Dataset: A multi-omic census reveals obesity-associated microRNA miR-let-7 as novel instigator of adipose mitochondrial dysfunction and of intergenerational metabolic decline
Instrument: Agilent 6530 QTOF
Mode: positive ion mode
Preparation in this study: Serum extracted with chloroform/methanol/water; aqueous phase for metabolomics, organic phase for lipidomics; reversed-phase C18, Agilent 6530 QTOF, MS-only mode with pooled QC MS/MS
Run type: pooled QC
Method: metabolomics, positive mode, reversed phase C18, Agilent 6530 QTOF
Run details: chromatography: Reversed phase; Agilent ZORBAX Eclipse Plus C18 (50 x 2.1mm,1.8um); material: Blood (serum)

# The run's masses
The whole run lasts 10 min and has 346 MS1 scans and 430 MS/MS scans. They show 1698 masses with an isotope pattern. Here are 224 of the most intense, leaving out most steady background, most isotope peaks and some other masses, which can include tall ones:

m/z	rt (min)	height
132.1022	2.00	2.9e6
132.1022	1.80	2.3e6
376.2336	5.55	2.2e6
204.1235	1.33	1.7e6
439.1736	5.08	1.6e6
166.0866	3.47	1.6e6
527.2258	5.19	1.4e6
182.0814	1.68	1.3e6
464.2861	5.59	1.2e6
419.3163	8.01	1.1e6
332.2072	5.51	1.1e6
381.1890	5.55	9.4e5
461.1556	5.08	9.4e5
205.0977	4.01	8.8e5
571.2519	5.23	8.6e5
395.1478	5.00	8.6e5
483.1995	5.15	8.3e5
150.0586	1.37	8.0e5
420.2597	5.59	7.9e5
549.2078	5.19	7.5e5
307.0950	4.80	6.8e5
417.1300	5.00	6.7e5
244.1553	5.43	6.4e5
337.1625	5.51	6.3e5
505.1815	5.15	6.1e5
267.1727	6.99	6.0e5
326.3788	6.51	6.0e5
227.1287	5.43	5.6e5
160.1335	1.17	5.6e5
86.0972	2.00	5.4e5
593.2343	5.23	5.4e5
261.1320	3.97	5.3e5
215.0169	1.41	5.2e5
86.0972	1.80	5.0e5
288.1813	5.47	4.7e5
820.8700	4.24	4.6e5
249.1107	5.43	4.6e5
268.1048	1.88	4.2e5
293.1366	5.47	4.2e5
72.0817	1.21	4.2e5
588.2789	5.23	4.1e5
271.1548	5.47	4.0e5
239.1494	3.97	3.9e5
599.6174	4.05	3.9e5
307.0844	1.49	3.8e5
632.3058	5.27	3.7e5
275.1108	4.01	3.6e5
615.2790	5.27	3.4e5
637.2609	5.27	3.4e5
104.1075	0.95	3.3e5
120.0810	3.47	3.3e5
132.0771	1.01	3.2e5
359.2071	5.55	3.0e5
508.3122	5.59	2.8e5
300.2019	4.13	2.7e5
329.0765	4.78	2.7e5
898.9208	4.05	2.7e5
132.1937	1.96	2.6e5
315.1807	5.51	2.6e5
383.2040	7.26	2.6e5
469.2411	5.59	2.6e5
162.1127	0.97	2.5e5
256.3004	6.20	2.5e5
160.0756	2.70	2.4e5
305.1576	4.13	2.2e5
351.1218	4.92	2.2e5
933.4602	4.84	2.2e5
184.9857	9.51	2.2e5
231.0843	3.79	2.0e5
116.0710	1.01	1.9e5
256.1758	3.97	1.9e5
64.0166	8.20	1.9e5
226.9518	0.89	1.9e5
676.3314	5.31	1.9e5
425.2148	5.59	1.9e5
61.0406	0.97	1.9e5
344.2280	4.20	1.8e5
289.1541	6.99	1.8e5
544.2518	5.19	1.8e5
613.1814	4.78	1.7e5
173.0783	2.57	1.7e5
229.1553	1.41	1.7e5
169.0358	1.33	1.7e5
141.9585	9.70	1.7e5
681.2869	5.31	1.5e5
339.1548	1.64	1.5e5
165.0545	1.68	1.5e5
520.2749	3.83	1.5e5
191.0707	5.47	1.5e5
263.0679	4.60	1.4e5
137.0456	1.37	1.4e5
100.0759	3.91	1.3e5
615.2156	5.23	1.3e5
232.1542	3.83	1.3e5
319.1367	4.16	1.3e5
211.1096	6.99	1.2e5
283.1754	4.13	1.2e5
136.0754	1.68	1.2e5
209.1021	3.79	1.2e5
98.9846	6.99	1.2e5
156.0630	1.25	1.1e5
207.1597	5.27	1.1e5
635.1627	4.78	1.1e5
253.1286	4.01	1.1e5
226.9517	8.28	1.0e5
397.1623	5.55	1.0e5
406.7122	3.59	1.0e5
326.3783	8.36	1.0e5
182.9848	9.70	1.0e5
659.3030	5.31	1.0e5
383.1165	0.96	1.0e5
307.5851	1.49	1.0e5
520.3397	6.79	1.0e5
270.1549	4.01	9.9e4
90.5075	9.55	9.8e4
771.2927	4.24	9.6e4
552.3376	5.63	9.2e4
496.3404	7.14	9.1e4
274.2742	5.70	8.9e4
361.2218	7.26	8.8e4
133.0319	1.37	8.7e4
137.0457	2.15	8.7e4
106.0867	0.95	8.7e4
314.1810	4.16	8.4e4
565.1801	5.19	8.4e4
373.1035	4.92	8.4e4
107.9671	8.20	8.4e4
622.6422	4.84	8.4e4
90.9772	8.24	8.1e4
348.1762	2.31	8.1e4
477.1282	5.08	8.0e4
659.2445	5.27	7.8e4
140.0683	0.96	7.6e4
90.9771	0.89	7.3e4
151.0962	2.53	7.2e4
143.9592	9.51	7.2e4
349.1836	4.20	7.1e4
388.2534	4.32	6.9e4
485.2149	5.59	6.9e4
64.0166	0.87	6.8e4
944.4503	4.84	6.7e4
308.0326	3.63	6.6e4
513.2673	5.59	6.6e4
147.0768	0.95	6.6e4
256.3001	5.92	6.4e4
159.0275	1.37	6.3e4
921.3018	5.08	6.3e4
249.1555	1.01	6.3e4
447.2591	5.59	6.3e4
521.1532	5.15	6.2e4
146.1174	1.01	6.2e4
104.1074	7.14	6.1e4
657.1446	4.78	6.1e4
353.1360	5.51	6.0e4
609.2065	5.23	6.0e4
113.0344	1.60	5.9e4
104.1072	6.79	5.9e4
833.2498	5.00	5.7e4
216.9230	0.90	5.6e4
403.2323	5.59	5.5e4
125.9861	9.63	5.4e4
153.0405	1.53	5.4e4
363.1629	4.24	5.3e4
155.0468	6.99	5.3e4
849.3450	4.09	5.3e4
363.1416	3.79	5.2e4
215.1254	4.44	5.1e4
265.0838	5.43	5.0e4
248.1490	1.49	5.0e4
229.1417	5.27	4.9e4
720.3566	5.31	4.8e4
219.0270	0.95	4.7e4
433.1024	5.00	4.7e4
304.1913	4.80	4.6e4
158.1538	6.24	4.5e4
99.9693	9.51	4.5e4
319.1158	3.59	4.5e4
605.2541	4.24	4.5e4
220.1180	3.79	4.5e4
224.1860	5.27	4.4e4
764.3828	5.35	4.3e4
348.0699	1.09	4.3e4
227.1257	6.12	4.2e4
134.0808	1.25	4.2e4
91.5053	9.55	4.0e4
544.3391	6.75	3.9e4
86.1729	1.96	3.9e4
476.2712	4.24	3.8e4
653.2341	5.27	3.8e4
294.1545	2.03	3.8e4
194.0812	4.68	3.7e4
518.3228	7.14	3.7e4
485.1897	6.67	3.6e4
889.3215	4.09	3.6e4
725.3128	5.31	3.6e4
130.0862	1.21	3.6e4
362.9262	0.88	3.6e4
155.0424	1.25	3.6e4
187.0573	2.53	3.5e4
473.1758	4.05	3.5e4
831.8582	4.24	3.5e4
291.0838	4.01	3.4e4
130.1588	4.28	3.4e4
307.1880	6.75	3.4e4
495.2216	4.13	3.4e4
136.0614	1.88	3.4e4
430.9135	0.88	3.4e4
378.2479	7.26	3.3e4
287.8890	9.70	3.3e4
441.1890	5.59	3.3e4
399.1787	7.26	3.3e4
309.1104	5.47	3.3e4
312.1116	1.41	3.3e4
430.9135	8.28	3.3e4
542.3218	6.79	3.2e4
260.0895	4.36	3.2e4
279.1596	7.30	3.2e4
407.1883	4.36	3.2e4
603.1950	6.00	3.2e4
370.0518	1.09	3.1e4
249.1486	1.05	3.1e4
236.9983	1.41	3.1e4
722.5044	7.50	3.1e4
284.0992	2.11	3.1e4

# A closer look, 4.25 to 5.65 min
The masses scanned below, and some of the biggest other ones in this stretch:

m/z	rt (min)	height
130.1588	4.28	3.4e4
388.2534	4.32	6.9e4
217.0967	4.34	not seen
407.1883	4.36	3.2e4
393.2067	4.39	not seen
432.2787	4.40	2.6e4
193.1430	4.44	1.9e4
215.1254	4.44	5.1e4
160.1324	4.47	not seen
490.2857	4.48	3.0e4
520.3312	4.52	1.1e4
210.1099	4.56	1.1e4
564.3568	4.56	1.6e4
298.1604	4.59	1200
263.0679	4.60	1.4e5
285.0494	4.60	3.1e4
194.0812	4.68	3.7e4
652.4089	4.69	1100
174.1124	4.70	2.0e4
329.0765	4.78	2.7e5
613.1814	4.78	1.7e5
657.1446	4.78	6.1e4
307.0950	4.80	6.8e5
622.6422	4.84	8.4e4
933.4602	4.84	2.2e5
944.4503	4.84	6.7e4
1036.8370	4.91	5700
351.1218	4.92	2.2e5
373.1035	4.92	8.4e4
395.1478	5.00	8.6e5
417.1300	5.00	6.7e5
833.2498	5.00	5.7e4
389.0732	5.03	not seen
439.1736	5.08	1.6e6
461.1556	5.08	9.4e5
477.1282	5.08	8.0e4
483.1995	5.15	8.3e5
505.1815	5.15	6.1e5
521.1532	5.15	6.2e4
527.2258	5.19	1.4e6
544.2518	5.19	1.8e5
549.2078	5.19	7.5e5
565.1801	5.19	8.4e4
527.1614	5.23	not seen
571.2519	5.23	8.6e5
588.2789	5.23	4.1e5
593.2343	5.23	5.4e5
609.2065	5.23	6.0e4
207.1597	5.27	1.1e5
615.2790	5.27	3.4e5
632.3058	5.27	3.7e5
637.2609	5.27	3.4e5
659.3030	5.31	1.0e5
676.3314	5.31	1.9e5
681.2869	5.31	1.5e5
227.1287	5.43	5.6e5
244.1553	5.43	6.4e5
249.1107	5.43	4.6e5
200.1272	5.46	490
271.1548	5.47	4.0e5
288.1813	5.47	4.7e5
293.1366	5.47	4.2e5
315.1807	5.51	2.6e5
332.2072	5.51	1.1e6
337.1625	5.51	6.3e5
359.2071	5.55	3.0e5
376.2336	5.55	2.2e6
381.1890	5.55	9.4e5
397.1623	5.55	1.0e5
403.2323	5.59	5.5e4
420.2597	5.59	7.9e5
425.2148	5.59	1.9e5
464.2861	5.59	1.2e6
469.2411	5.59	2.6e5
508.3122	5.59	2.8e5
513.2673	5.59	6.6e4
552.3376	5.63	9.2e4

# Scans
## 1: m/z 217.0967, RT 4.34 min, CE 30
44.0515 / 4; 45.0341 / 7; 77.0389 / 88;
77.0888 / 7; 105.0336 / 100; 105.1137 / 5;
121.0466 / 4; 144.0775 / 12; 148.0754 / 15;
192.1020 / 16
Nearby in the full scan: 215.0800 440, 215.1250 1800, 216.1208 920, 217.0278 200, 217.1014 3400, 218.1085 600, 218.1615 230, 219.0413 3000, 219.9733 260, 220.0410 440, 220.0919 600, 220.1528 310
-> Composition C12H13N2O2+; not identified further.
Annotated peaks:
45.0341 C2H5O+
77.0389 C6H5+
105.0336 C7H5O+
148.0754 C9H10NO+ (C3H3NO lost)

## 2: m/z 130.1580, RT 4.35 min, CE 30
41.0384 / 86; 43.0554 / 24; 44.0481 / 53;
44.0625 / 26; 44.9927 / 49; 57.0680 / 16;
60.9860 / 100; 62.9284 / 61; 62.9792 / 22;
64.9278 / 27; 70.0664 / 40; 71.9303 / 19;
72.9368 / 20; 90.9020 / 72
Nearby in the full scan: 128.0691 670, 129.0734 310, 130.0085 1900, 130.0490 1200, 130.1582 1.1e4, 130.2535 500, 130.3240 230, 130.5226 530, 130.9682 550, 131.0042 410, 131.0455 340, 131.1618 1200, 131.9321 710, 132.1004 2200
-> Best ion formula, uncertain: C8H20N+. Much of the strong signal is not assigned to this ion.

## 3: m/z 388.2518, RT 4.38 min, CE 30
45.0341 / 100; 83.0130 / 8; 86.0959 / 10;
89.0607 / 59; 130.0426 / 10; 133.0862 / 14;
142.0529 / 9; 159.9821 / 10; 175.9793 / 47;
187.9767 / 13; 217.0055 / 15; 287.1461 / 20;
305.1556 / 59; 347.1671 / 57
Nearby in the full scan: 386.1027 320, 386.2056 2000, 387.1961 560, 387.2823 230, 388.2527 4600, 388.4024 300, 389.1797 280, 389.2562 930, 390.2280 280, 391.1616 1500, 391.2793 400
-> Composition C16H38NO9+; not identified further. A better scan would help confirm this. Much of the strong signal is not assigned to this ion.

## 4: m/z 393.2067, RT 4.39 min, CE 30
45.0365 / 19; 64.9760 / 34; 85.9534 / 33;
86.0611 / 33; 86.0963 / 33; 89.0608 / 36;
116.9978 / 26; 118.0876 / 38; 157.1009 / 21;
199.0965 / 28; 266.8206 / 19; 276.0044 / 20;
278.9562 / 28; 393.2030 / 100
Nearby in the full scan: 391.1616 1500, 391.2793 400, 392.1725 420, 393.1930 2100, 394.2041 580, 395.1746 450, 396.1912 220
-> Low-mass fragments fit 157.1009 C12H13+, 89.0608 C4H9O2+, 86.0963 C5H12N+, 86.0611 C4H8NO+. Often a marker: 89.0608 (polyethylene glycol unit), 86.0963 (leucine or isoleucine immonium); isomers are possible.

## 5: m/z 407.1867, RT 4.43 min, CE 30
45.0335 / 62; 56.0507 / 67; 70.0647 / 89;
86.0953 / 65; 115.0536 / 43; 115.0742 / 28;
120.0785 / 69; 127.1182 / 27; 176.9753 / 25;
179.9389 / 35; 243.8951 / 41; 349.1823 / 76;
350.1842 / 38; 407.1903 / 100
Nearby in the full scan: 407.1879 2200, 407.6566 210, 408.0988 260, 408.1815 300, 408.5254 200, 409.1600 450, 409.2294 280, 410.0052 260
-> Low-mass fragments fit 86.0953 C5H12N+, 70.0647 C4H8N+, 56.0507 C3H6N+, 45.0335 C2H5O+. Often a marker: 86.0953 (leucine or isoleucine immonium), 70.0647 (proline immonium); isomers are possible.

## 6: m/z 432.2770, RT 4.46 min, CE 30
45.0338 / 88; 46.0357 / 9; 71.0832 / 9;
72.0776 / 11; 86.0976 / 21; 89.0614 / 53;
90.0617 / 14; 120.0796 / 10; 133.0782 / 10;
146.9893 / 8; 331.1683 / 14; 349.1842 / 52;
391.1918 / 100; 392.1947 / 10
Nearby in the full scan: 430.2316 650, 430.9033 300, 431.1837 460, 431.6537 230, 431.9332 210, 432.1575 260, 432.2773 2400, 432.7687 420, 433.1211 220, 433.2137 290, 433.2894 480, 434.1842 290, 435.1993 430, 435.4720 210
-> Low-mass fragments fit 86.0976 C5H12N+, 45.0338 C2H5O+. Often a marker: 86.0976 (leucine or isoleucine immonium); isomers are possible.

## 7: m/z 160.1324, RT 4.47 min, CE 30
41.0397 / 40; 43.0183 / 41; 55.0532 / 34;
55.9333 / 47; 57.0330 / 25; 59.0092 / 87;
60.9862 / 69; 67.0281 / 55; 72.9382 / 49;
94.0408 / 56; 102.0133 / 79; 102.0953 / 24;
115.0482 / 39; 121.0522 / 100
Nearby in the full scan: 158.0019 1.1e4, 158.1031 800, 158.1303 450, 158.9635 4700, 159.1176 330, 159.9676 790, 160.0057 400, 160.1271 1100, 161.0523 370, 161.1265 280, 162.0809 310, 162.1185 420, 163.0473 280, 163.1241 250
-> Composition C8H18NO2+; not identified further. Much of the strong signal is not assigned to this ion.

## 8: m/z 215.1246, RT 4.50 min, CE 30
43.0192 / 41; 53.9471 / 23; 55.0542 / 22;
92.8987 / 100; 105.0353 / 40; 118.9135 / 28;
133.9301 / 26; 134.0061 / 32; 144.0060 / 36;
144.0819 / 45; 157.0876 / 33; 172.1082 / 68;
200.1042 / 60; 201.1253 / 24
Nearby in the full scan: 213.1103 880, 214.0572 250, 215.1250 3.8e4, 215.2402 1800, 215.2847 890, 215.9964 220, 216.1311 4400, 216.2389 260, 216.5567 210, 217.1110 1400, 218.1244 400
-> Best ion formula, uncertain: C9H20NaO4+. Another ion of the same compound would help confirm this. Much of the strong signal is not assigned to this ion.

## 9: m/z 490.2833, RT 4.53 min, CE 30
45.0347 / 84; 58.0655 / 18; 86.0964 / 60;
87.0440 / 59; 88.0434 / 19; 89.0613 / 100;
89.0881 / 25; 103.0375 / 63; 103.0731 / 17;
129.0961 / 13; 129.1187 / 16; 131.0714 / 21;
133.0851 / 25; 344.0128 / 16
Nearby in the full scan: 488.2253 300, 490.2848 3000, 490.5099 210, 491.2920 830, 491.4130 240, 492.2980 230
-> Low-mass fragments fit 87.0440 C4H7O2+, 86.0964 C5H12N+, 58.0655 C3H8N+, 45.0347 C2H5O+. Often a marker: 86.0964 (leucine or isoleucine immonium); isomers are possible.

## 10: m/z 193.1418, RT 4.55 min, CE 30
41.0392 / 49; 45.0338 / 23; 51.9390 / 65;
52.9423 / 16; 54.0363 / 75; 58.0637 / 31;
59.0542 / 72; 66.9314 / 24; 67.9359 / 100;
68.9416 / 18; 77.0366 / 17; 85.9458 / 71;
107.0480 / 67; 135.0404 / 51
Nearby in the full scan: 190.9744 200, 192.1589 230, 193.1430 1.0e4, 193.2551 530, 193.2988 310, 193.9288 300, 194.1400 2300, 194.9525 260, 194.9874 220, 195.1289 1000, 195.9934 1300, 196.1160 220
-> Best ion formula, uncertain: C9H21O4+. A better scan would help confirm this. Much of the strong signal is not assigned to this ion.

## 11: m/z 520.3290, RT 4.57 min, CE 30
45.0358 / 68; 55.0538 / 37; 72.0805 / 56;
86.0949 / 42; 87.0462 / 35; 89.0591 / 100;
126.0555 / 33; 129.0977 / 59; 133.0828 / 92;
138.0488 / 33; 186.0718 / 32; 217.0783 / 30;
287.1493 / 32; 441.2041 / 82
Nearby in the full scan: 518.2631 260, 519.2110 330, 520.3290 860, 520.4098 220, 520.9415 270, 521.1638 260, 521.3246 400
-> Low-mass fragments fit 89.0591 C4H9O2+, 72.0805 C4H10N+, 55.0538 C4H7+. Often a marker: 89.0591 (polyethylene glycol unit); isomers are possible.

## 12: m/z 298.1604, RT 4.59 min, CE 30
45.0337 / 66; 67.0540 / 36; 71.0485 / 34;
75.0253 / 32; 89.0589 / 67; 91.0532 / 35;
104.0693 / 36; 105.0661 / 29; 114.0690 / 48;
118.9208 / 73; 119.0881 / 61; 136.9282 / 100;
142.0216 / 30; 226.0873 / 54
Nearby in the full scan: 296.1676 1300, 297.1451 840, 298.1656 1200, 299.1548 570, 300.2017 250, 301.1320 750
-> Low-mass fragments fit 104.0693 C4H10NO2+, 89.0589 C4H9O2+, 67.0540 C5H7+, 45.0337 C2H5O+. Often a marker: 89.0589 (polyethylene glycol unit); isomers are possible.

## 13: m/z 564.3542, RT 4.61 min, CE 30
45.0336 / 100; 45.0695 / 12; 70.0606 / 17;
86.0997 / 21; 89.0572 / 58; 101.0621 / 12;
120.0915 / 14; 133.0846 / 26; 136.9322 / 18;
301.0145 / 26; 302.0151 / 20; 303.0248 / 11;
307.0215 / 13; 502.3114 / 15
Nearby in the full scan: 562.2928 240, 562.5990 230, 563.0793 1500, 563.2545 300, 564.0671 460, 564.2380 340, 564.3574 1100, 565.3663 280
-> Low-mass fragments fit 45.0695 C3H9+, 45.0336 C2H5O+.

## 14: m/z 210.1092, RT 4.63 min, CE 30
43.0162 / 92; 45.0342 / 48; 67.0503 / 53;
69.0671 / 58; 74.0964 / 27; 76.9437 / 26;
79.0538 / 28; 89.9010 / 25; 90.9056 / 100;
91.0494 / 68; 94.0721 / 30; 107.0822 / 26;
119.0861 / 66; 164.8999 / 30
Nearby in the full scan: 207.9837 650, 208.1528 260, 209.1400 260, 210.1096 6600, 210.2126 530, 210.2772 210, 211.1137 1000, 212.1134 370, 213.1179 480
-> Low-mass fragments fit 74.0964 C4H12N+, 45.0342 C2H5O+.

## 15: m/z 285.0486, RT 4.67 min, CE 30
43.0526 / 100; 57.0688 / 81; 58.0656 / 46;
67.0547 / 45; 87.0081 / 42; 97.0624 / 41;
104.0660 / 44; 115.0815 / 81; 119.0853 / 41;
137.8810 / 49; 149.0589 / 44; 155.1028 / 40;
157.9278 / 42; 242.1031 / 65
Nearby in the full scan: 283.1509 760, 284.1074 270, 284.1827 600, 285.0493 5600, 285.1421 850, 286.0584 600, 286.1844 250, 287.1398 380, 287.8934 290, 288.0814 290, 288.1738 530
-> Low-mass fragments fit 87.0081 C3H3O3+, 67.0547 C5H7+, 58.0656 C3H8N+, 57.0688 C4H9+.

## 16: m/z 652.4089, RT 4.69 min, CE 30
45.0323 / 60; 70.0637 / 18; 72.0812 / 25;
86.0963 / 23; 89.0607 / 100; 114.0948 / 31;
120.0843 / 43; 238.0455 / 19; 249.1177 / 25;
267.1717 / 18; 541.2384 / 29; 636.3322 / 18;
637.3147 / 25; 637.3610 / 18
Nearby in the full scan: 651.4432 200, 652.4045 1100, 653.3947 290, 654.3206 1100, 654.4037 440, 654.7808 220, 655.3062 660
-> Best ion formula, uncertain: C28H62NO15+. Much of the strong signal is not assigned to this ion.

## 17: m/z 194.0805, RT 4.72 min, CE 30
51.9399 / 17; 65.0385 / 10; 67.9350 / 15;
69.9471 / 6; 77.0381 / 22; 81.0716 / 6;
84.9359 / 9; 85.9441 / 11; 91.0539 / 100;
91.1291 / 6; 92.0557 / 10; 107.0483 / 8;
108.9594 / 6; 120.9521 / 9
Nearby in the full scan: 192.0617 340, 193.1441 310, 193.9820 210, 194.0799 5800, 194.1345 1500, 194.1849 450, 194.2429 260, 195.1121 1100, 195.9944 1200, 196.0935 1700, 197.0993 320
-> Composition C10H12NO3+; not identified further.
Annotated peaks:
65.0385 C5H5+
77.0381 C6H5+
91.0539 C7H7+
107.0483 C7H7O+ (C3H5NO2 lost)

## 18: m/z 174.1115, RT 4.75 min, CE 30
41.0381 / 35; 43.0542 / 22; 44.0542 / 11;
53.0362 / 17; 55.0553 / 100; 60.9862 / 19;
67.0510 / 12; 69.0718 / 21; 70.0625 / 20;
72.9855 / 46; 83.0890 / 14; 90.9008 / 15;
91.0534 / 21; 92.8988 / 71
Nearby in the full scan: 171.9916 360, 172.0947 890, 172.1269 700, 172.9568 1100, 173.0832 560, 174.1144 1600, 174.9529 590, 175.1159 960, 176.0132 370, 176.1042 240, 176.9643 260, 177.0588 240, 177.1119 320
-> Low-mass fragments fit 43.0542 C3H7+, 41.0381 C3H5+.

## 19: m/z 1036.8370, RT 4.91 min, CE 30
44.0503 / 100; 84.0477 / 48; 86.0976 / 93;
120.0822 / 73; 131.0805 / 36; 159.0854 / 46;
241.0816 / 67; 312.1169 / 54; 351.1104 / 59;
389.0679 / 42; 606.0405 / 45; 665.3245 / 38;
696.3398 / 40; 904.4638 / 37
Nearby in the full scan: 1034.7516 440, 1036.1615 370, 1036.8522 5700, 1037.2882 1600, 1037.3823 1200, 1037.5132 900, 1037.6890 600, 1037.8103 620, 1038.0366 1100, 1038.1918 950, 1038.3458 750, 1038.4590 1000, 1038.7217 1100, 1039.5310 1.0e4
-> Low-mass fragments fit 131.0805 C5H11N2O2+, 86.0976 C5H12N+, 44.0503 C2H6N+. Often a marker: 86.0976 (leucine or isoleucine immonium); isomers are possible.

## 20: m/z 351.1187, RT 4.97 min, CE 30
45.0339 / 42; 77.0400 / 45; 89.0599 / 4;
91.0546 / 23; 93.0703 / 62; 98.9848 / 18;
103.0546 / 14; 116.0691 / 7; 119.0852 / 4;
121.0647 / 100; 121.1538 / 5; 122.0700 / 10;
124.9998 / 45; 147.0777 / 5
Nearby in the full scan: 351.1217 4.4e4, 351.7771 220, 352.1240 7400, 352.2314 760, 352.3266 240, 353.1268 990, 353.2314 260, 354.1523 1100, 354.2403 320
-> Likely formula C14H23O8P ([M+H]+, ion C14H24O8P+). Likely class: Phenol ethers.
Chance of each structure for C14H23O8P [M+H]+:
21% O=P(O)(O)OCCOCCOCCOCCOc1ccccc1 (in silico)
79% other
Annotated peaks:
45.0339 C2H5O+
89.0599 C4H9O2+
91.0546 C7H7+
93.0703 C7H9+
98.9848 H4O4P+
103.0546 C8H7+
119.0852 C9H11+
121.0647 C8H9O+
124.9998 C2H6O4P+

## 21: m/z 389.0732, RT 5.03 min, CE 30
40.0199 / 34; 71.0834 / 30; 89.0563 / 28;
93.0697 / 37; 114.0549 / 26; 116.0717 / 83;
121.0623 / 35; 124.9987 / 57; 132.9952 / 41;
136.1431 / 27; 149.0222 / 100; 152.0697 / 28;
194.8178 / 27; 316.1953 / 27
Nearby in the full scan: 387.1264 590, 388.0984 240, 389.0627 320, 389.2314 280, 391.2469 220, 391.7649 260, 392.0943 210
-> Best ion formula, uncertain: C14H23KO8P+. Another ion of the same compound would help confirm this. Much of the strong signal is not assigned to this ion.

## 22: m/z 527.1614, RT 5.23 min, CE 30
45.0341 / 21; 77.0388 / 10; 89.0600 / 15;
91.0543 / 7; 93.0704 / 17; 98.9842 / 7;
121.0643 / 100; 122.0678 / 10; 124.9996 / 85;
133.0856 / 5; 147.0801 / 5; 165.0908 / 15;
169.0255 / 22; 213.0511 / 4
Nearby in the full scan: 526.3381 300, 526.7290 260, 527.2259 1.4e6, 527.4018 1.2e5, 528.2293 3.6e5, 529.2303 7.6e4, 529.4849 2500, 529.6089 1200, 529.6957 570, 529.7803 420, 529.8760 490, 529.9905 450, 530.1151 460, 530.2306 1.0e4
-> Low-mass fragments fit 93.0704 C7H9+, 91.0543 C7H7+, 89.0600 C4H9O2+, 77.0388 C6H5+, 45.0341 C2H5O+. Often a marker: 89.0600 (polyethylene glycol unit); isomers are possible.

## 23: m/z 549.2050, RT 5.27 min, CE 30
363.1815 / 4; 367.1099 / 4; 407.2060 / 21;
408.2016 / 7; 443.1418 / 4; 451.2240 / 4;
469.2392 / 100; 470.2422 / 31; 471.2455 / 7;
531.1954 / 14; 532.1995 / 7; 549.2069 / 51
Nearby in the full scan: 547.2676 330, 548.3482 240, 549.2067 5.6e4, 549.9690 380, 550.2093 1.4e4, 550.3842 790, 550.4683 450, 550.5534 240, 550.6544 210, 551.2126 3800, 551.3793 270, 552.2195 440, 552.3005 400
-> Precursor loses H2O to 531.1954, HPO3 to 469.2392.

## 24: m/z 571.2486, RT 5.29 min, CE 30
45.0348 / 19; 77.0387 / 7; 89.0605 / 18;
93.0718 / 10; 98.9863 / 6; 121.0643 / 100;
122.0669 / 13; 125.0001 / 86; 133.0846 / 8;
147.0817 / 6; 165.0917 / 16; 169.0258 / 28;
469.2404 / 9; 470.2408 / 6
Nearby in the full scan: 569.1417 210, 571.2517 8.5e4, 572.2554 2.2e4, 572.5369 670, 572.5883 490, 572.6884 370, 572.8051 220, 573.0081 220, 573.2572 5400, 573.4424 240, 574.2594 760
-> Formula only (level 4): C27H33F2N8O2P, [M+H]+.
Annotated peaks:
470.2408 C23H33N7O2P+

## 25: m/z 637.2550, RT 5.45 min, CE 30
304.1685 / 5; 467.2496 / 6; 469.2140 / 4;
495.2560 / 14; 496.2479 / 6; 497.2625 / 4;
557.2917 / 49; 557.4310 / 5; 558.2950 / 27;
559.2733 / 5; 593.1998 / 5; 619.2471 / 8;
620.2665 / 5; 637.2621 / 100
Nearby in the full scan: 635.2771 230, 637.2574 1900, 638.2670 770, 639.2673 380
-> Precursor loses H2O to 619.2471, HPO3 to 557.2917.

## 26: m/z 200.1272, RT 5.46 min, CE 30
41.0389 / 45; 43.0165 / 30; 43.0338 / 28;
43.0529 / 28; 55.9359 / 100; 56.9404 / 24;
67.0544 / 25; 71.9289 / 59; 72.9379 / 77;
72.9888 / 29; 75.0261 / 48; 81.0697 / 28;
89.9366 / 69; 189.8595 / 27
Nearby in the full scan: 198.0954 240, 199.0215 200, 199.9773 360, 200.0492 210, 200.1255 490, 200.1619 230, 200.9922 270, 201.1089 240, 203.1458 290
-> Best ion formula, uncertain: C10H18NO3+. Much of the strong signal is not assigned to this ion. The spectrum may be mixed.

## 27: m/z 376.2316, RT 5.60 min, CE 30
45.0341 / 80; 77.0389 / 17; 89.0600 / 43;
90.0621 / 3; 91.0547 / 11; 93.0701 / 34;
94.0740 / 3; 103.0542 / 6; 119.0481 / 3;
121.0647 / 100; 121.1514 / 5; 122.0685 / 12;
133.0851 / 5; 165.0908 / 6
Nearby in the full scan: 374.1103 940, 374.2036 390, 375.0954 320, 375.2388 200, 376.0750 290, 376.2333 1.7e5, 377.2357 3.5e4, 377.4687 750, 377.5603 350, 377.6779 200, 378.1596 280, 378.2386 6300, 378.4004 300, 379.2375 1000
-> Tentatively OCCOCCOCCOCCOCCOCCOc1ccccc1 (C18H30O7, [M+NH4]+). Likely class: Phenol ethers.
Chance of each structure for C18H30O7 [M+NH4]+:
62% OCCOCCOCCOCCOCCOCCOc1ccccc1
38% other
Annotated peaks:
45.0341 C2H5O+
77.0389 C6H5+
89.0600 C4H9O2+
91.0547 C7H7+
93.0701 C7H9+
103.0542 C8H7+
121.0647 C8H9O+
133.0851 C6H13O3+
165.0908 C10H13O2+

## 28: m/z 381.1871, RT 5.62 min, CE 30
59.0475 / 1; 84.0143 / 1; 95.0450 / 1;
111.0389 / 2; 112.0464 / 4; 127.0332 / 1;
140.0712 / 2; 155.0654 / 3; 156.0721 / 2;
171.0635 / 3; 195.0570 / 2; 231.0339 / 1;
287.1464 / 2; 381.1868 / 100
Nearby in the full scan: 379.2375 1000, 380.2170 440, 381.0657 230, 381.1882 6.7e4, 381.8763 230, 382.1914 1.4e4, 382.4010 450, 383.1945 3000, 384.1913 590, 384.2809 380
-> Appears at about the same time as scan 27, and together they fit one molecule, C18H30O7, as [M+NH4]+ there and [M+Na]+ here. That would make the ion C18H30NaO7+.

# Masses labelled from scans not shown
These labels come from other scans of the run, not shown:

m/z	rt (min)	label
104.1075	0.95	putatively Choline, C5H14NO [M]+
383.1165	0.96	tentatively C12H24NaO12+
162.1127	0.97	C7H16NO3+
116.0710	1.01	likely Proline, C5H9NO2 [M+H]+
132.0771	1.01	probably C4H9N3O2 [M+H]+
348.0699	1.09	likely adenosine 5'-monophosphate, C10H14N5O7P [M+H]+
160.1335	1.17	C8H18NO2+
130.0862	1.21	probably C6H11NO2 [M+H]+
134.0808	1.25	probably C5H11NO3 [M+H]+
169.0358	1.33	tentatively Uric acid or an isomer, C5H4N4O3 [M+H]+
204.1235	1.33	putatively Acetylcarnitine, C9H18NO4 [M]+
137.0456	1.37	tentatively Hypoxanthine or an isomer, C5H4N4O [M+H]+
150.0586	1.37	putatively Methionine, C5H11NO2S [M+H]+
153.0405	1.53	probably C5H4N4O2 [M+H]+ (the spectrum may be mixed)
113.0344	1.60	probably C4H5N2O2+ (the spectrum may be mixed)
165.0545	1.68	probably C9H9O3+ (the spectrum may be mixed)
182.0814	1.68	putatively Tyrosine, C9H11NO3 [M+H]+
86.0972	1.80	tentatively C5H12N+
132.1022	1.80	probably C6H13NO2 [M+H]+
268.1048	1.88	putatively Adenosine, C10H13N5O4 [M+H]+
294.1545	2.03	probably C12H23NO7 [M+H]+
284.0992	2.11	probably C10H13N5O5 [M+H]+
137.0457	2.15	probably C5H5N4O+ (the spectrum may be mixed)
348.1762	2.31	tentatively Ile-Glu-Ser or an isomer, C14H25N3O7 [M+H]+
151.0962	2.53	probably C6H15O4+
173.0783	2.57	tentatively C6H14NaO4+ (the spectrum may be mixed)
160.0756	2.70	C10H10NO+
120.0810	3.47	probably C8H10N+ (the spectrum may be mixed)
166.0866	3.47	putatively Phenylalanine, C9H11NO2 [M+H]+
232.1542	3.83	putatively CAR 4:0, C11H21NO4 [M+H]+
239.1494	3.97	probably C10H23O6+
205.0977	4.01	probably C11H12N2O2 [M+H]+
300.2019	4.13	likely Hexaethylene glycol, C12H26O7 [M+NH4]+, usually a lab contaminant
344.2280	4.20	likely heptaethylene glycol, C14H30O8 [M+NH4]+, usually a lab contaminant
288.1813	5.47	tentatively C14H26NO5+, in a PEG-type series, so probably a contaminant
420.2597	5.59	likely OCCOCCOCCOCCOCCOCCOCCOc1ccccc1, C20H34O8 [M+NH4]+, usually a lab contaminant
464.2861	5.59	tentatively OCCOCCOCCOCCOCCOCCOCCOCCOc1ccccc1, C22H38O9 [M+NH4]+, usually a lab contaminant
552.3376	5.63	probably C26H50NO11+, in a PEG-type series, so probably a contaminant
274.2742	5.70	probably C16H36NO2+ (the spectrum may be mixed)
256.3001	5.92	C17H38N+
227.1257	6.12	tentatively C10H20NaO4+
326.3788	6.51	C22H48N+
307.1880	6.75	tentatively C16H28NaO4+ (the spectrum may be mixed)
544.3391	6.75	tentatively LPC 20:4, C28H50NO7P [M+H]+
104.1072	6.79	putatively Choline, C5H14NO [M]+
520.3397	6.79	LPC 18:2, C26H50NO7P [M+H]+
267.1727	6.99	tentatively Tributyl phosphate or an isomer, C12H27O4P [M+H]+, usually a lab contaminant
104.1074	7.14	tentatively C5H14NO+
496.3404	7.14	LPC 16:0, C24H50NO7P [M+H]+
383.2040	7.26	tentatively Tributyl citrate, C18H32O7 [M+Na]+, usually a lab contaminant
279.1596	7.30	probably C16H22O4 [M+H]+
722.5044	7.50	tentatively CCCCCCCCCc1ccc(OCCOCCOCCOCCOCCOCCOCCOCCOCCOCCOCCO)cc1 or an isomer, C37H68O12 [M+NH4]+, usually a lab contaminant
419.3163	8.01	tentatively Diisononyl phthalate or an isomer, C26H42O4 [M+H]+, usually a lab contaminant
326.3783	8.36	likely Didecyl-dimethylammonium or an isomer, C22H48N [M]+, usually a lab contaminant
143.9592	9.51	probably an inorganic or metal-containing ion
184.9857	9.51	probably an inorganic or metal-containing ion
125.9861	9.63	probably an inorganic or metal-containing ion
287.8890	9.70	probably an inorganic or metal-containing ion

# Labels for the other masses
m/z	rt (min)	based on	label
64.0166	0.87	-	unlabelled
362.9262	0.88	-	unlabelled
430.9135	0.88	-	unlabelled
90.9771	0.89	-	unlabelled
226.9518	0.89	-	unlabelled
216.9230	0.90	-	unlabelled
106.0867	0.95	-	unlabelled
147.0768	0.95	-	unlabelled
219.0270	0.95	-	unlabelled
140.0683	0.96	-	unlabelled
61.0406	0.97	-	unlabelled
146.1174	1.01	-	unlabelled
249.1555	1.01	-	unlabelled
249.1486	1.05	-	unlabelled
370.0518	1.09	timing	probably [M+Na]+ of the molecule that gives 348.0699 (likely adenosine 5'-monophosphate)
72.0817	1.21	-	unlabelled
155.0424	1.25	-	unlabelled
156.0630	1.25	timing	probably [M+Na]+ of the molecule that gives 134.0808 (C5H11NO3)
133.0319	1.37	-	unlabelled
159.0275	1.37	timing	probably [M+Na]+ of the molecule that gives 137.0456 (tentatively Hypoxanthine or an isomer)
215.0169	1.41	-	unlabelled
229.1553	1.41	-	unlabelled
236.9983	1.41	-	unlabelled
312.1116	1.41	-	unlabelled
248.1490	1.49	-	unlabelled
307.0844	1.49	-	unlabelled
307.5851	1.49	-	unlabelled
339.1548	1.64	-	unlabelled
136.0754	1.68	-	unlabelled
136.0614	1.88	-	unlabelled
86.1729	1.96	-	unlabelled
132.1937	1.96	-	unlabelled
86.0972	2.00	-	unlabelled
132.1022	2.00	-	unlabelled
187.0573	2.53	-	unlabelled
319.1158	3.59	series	probably an ethoxylated polymer, in a series 44.026 Da apart in neutral mass
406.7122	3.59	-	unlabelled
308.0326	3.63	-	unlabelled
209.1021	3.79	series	probably an ethoxylated polymer, in a series 44.026 Da apart in neutral mass
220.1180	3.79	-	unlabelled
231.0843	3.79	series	probably an ethoxylated polymer, in a series 44.026 Da apart in neutral mass
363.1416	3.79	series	probably an ethoxylated polymer, in a series 44.026 Da apart in neutral mass
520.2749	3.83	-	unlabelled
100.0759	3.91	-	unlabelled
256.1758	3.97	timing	probably [M+NH4]+ of the molecule that gives 239.1494 (C10H22O6)
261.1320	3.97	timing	probably [M+Na]+ of the molecule that gives 239.1494 (C10H22O6)
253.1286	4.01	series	probably an ethoxylated polymer, in a series 44.026 Da apart in neutral mass
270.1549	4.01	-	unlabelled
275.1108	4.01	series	probably an ethoxylated polymer, in a series 44.026 Da apart in neutral mass
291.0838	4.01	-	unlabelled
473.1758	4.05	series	probably an ethoxylated polymer, in a series 44.026 Da apart in neutral mass
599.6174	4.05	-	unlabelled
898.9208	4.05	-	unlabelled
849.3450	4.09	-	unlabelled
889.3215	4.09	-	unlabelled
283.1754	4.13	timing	probably [M+H]+ of the molecule that gives 300.2019 (likely Hexaethylene glycol), usually a lab contaminant
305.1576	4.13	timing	probably [M+Na]+ of the molecule that gives 300.2019 (likely Hexaethylene glycol), usually a lab contaminant
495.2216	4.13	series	probably an ethoxylated polymer, in a series 44.026 Da apart in neutral mass
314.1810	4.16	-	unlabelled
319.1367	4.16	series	probably an ethoxylated polymer, in a series 44.026 Da apart in neutral mass
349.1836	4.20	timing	probably [M+Na]+ of the molecule that gives 344.2280 (likely heptaethylene glycol), usually a lab contaminant
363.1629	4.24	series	probably an ethoxylated polymer, in a series 44.026 Da apart in neutral mass
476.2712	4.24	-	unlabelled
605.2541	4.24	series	probably an ethoxylated polymer, in a series 44.026 Da apart in neutral mass
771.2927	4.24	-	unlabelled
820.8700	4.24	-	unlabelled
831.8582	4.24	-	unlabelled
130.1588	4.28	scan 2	tentatively C8H20N+ (the spectrum may be mixed)
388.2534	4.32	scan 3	probably C16H38NO9+ (the spectrum may be mixed), in a PEG-type series, so probably a contaminant
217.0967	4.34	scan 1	C12H13N2O2+ (not in the survey scan, so doubtful)
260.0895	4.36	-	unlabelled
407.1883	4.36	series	probably an ethoxylated polymer, in a series 44.026 Da apart in neutral mass
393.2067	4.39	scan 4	unlabelled
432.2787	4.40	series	probably an ethoxylated polymer, in a series 44.026 Da apart in neutral mass
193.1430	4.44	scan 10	tentatively C9H21O4+ (the spectrum may be mixed)
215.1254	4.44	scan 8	tentatively C9H20NaO4+ (the spectrum may be mixed)
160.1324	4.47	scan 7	probably C8H18NO2+ (the spectrum may be mixed) (not in the survey scan, so doubtful)
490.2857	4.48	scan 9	unlabelled
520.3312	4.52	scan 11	unlabelled
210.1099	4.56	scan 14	unlabelled
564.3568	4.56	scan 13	unlabelled
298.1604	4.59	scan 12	unlabelled
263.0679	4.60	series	probably an ethoxylated polymer, in a series 44.026 Da apart in neutral mass
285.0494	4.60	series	probably an ethoxylated polymer, in a series 44.026 Da apart in neutral mass
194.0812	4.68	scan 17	C10H12NO3+
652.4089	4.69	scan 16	tentatively C28H62NO15+ (the spectrum may be mixed)
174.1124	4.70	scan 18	unlabelled
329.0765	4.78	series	probably an ethoxylated polymer, in a series 44.026 Da apart in neutral mass
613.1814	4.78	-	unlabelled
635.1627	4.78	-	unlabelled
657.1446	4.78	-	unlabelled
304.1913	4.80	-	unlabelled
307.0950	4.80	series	probably an ethoxylated polymer, in a series 44.026 Da apart in neutral mass
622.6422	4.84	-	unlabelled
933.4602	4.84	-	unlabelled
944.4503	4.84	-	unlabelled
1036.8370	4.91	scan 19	unlabelled
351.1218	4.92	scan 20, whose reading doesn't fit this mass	probably an ethoxylated polymer, in a series 44.026 Da apart in neutral mass
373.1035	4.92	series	probably an ethoxylated polymer, in a series 44.026 Da apart in neutral mass
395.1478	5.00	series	probably an ethoxylated polymer, in a series 44.026 Da apart in neutral mass
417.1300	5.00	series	probably an ethoxylated polymer, in a series 44.026 Da apart in neutral mass
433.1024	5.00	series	probably an ethoxylated polymer, in a series 44.026 Da apart in neutral mass
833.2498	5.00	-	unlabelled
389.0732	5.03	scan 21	tentatively C14H23KO8P+ (the spectrum may be mixed) (not in the survey scan, so doubtful)
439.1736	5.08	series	probably an ethoxylated polymer, in a series 44.026 Da apart in neutral mass
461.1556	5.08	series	probably an ethoxylated polymer, in a series 44.026 Da apart in neutral mass
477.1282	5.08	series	probably an ethoxylated polymer, in a series 44.026 Da apart in neutral mass
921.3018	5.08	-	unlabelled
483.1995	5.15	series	probably an ethoxylated polymer, in a series 44.026 Da apart in neutral mass
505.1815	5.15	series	probably an ethoxylated polymer, in a series 44.026 Da apart in neutral mass
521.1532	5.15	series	probably an ethoxylated polymer, in a series 44.026 Da apart in neutral mass
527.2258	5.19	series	probably an ethoxylated polymer, in a series 44.026 Da apart in neutral mass
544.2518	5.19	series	probably an ethoxylated polymer, in a series 44.026 Da apart in neutral mass
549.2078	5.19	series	probably an ethoxylated polymer, in a series 44.026 Da apart in neutral mass
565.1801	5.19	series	probably an ethoxylated polymer, in a series 44.026 Da apart in neutral mass
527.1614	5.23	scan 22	unlabelled
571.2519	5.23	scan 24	probably C27H33F2N8O2P [M+H]+
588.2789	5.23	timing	probably [M+NH4]+ of the molecule that gives 571.2519 (C27H33F2N8O2P)
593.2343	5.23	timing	probably [M+Na]+ of the molecule that gives 571.2519 (C27H33F2N8O2P)
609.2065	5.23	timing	probably [M+K]+ of the molecule that gives 571.2519 (C27H33F2N8O2P)
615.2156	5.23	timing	probably [M+2Na-H]+ of the molecule that gives 571.2519 (C27H33F2N8O2P)
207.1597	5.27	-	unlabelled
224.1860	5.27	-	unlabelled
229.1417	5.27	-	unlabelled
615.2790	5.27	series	probably an ethoxylated polymer, in a series 44.026 Da apart in neutral mass
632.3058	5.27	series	probably an ethoxylated polymer, in a series 44.026 Da apart in neutral mass
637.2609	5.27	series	probably an ethoxylated polymer, in a series 44.026 Da apart in neutral mass
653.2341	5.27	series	probably an ethoxylated polymer, in a series 44.026 Da apart in neutral mass
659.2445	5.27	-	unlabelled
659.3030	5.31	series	probably an ethoxylated polymer, in a series 44.026 Da apart in neutral mass
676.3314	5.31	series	probably an ethoxylated polymer, in a series 44.026 Da apart in neutral mass
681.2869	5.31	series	probably an ethoxylated polymer, in a series 44.026 Da apart in neutral mass
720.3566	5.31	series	probably an ethoxylated polymer, in a series 44.026 Da apart in neutral mass
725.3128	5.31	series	probably an ethoxylated polymer, in a series 44.026 Da apart in neutral mass
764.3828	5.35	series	probably an ethoxylated polymer, in a series 44.026 Da apart in neutral mass
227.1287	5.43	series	probably an ethoxylated polymer, in a series 44.026 Da apart in neutral mass
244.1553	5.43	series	probably an ethoxylated polymer, in a series 44.026 Da apart in neutral mass
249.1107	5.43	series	probably an ethoxylated polymer, in a series 44.026 Da apart in neutral mass
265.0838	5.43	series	probably an ethoxylated polymer, in a series 44.026 Da apart in neutral mass
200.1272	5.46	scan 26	tentatively C10H18NO3+ (the spectrum may be mixed)
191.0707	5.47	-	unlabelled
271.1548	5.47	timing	probably [M+H]+ of the molecule that gives 288.1813 (tentatively C14H22O5), in a PEG-type series, so probably a contaminant
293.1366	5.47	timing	probably [M+Na]+ of the molecule that gives 288.1813 (tentatively C14H22O5), in a PEG-type series, so probably a contaminant
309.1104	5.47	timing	probably [M+K]+ of the molecule that gives 288.1813 (tentatively C14H22O5), in a PEG-type series, so probably a contaminant
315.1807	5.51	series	probably an ethoxylated polymer, in a series 44.026 Da apart in neutral mass
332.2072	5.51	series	probably an ethoxylated polymer, in a series 44.026 Da apart in neutral mass
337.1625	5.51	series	probably an ethoxylated polymer, in a series 44.026 Da apart in neutral mass
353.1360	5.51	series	probably an ethoxylated polymer, in a series 44.026 Da apart in neutral mass
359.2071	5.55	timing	probably [M+H]+ of the molecule that gives 376.2336 (tentatively OCCOCCOCCOCCOCCOCCOc1ccccc1), usually a lab contaminant
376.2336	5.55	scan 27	tentatively OCCOCCOCCOCCOCCOCCOc1ccccc1, C18H30O7 [M+NH4]+, usually a lab contaminant
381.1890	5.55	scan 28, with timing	probably [M+Na]+ of the molecule that gives 376.2336 (tentatively OCCOCCOCCOCCOCCOCCOc1ccccc1), usually a lab contaminant
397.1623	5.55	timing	probably [M+K]+ of the molecule that gives 376.2336 (tentatively OCCOCCOCCOCCOCCOCCOc1ccccc1), usually a lab contaminant
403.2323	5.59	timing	probably [M+H]+ of the molecule that gives 420.2597 (likely OCCOCCOCCOCCOCCOCCOCCOc1ccccc1), usually a lab contaminant
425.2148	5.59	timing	probably [M+Na]+ of the molecule that gives 420.2597 (likely OCCOCCOCCOCCOCCOCCOCCOc1ccccc1), usually a lab contaminant
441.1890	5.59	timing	probably [M+K]+ of the molecule that gives 420.2597 (likely OCCOCCOCCOCCOCCOCCOCCOc1ccccc1), usually a lab contaminant
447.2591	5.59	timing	probably [M+H]+ of the molecule that gives 464.2861 (tentatively OCCOCCOCCOCCOCCOCCOCCOCCOc1ccccc1), usually a lab contaminant
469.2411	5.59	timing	probably [M+Na]+ of the molecule that gives 464.2861 (tentatively OCCOCCOCCOCCOCCOCCOCCOCCOc1ccccc1), usually a lab contaminant
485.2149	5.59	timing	probably [M+K]+ of the molecule that gives 464.2861 (tentatively OCCOCCOCCOCCOCCOCCOCCOCCOc1ccccc1), usually a lab contaminant
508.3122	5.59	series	probably an ethoxylated polymer, in a series 44.026 Da apart in neutral mass
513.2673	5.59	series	probably an ethoxylated polymer, in a series 44.026 Da apart in neutral mass
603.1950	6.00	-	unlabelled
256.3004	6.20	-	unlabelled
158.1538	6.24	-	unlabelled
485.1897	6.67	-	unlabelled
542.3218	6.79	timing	probably [M+Na]+ of the molecule that gives 520.3397 (LPC 18:2)
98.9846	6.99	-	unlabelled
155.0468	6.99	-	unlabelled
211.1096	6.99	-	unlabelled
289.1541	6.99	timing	probably [M+Na]+ of the molecule that gives 267.1727 (tentatively Tributyl phosphate or an isomer), usually a lab contaminant
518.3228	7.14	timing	probably [M+Na]+ of the molecule that gives 496.3404 (LPC 16:0)
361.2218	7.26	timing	probably [M+H]+ of the molecule that gives 383.2040 (tentatively Tributyl citrate), usually a lab contaminant
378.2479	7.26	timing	probably [M+NH4]+ of the molecule that gives 383.2040 (tentatively Tributyl citrate), usually a lab contaminant
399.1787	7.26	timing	probably [M+K]+ of the molecule that gives 383.2040 (tentatively Tributyl citrate), usually a lab contaminant
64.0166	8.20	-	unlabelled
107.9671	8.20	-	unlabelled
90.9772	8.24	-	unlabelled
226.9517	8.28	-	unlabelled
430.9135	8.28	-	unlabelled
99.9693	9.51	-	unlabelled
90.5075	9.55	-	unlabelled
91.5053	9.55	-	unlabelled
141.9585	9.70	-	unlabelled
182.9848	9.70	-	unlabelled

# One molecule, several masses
- At 1.09 min, 2 masses probably come from one molecule, likely adenosine 5'-monophosphate (C10H14N5O7P): 348.0699 [M+H]+ and 370.0518 [M+Na]+.
- At 1.25 min, 2 masses probably come from one molecule, C5H11NO3: 134.0808 [M+H]+ and 156.0630 [M+Na]+.
- At 1.37 min, 2 masses probably come from one molecule, tentatively Hypoxanthine or an isomer (C5H4N4O): 137.0456 [M+H]+ and 159.0275 [M+Na]+.
- At 3.97 min, 3 masses probably come from one molecule, C10H22O6: 239.1494 [M+H]+, 261.1320 [M+Na]+ and 256.1758 [M+NH4]+.
- At 4.13 min, 3 masses probably come from one molecule, likely Hexaethylene glycol (C12H26O7), usually a lab contaminant: 300.2019 [M+NH4]+, 283.1754 [M+H]+ and 305.1576 [M+Na]+.
- At 4.20 min, 2 masses probably come from one molecule, likely heptaethylene glycol (C14H30O8), usually a lab contaminant: 344.2280 [M+NH4]+ and 349.1836 [M+Na]+.
- At 5.23 min, 5 masses probably come from one molecule, C27H33F2N8O2P: 571.2519 [M+H]+, 593.2343 [M+Na]+, 588.2789 [M+NH4]+, 609.2065 [M+K]+ and 615.2156 [M+2Na-H]+.
- At 5.47 min, 4 masses probably come from one molecule, C14H22O5, in a PEG-type series, so probably a contaminant: 288.1813 [M+NH4]+, 271.1548 [M+H]+, 293.1366 [M+Na]+ and 309.1104 [M+K]+.
- At 5.55 min, 4 masses probably come from one molecule, tentatively OCCOCCOCCOCCOCCOCCOc1ccccc1 (C18H30O7), usually a lab contaminant: 376.2336 [M+NH4]+, 359.2071 [M+H]+, 381.1890 [M+Na]+ and 397.1623 [M+K]+.
- At 5.59 min, 4 masses probably come from one molecule, likely OCCOCCOCCOCCOCCOCCOCCOc1ccccc1 (C20H34O8), usually a lab contaminant: 420.2597 [M+NH4]+, 403.2323 [M+H]+, 425.2148 [M+Na]+ and 441.1890 [M+K]+.
- At 5.59 min, 4 masses probably come from one molecule, tentatively OCCOCCOCCOCCOCCOCCOCCOCCOc1ccccc1 (C22H38O9), usually a lab contaminant: 464.2861 [M+NH4]+, 447.2591 [M+H]+, 469.2411 [M+Na]+ and 485.2149 [M+K]+.
- At 6.79 min, 2 masses probably come from one molecule, LPC 18:2 (C26H50NO7P): 520.3397 [M+H]+ and 542.3218 [M+Na]+.
- At 6.99 min, 2 masses probably come from one molecule, tentatively Tributyl phosphate or an isomer (C12H27O4P), usually a lab contaminant: 267.1727 [M+H]+ and 289.1541 [M+Na]+.
- At 7.14 min, 2 masses probably come from one molecule, LPC 16:0 (C24H50NO7P): 496.3404 [M+H]+ and 518.3228 [M+Na]+.
- At 7.26 min, 4 masses probably come from one molecule, tentatively Tributyl citrate (C18H32O7), usually a lab contaminant: 383.2040 [M+Na]+, 361.2218 [M+H]+, 378.2479 [M+NH4]+ and 399.1787 [M+K]+.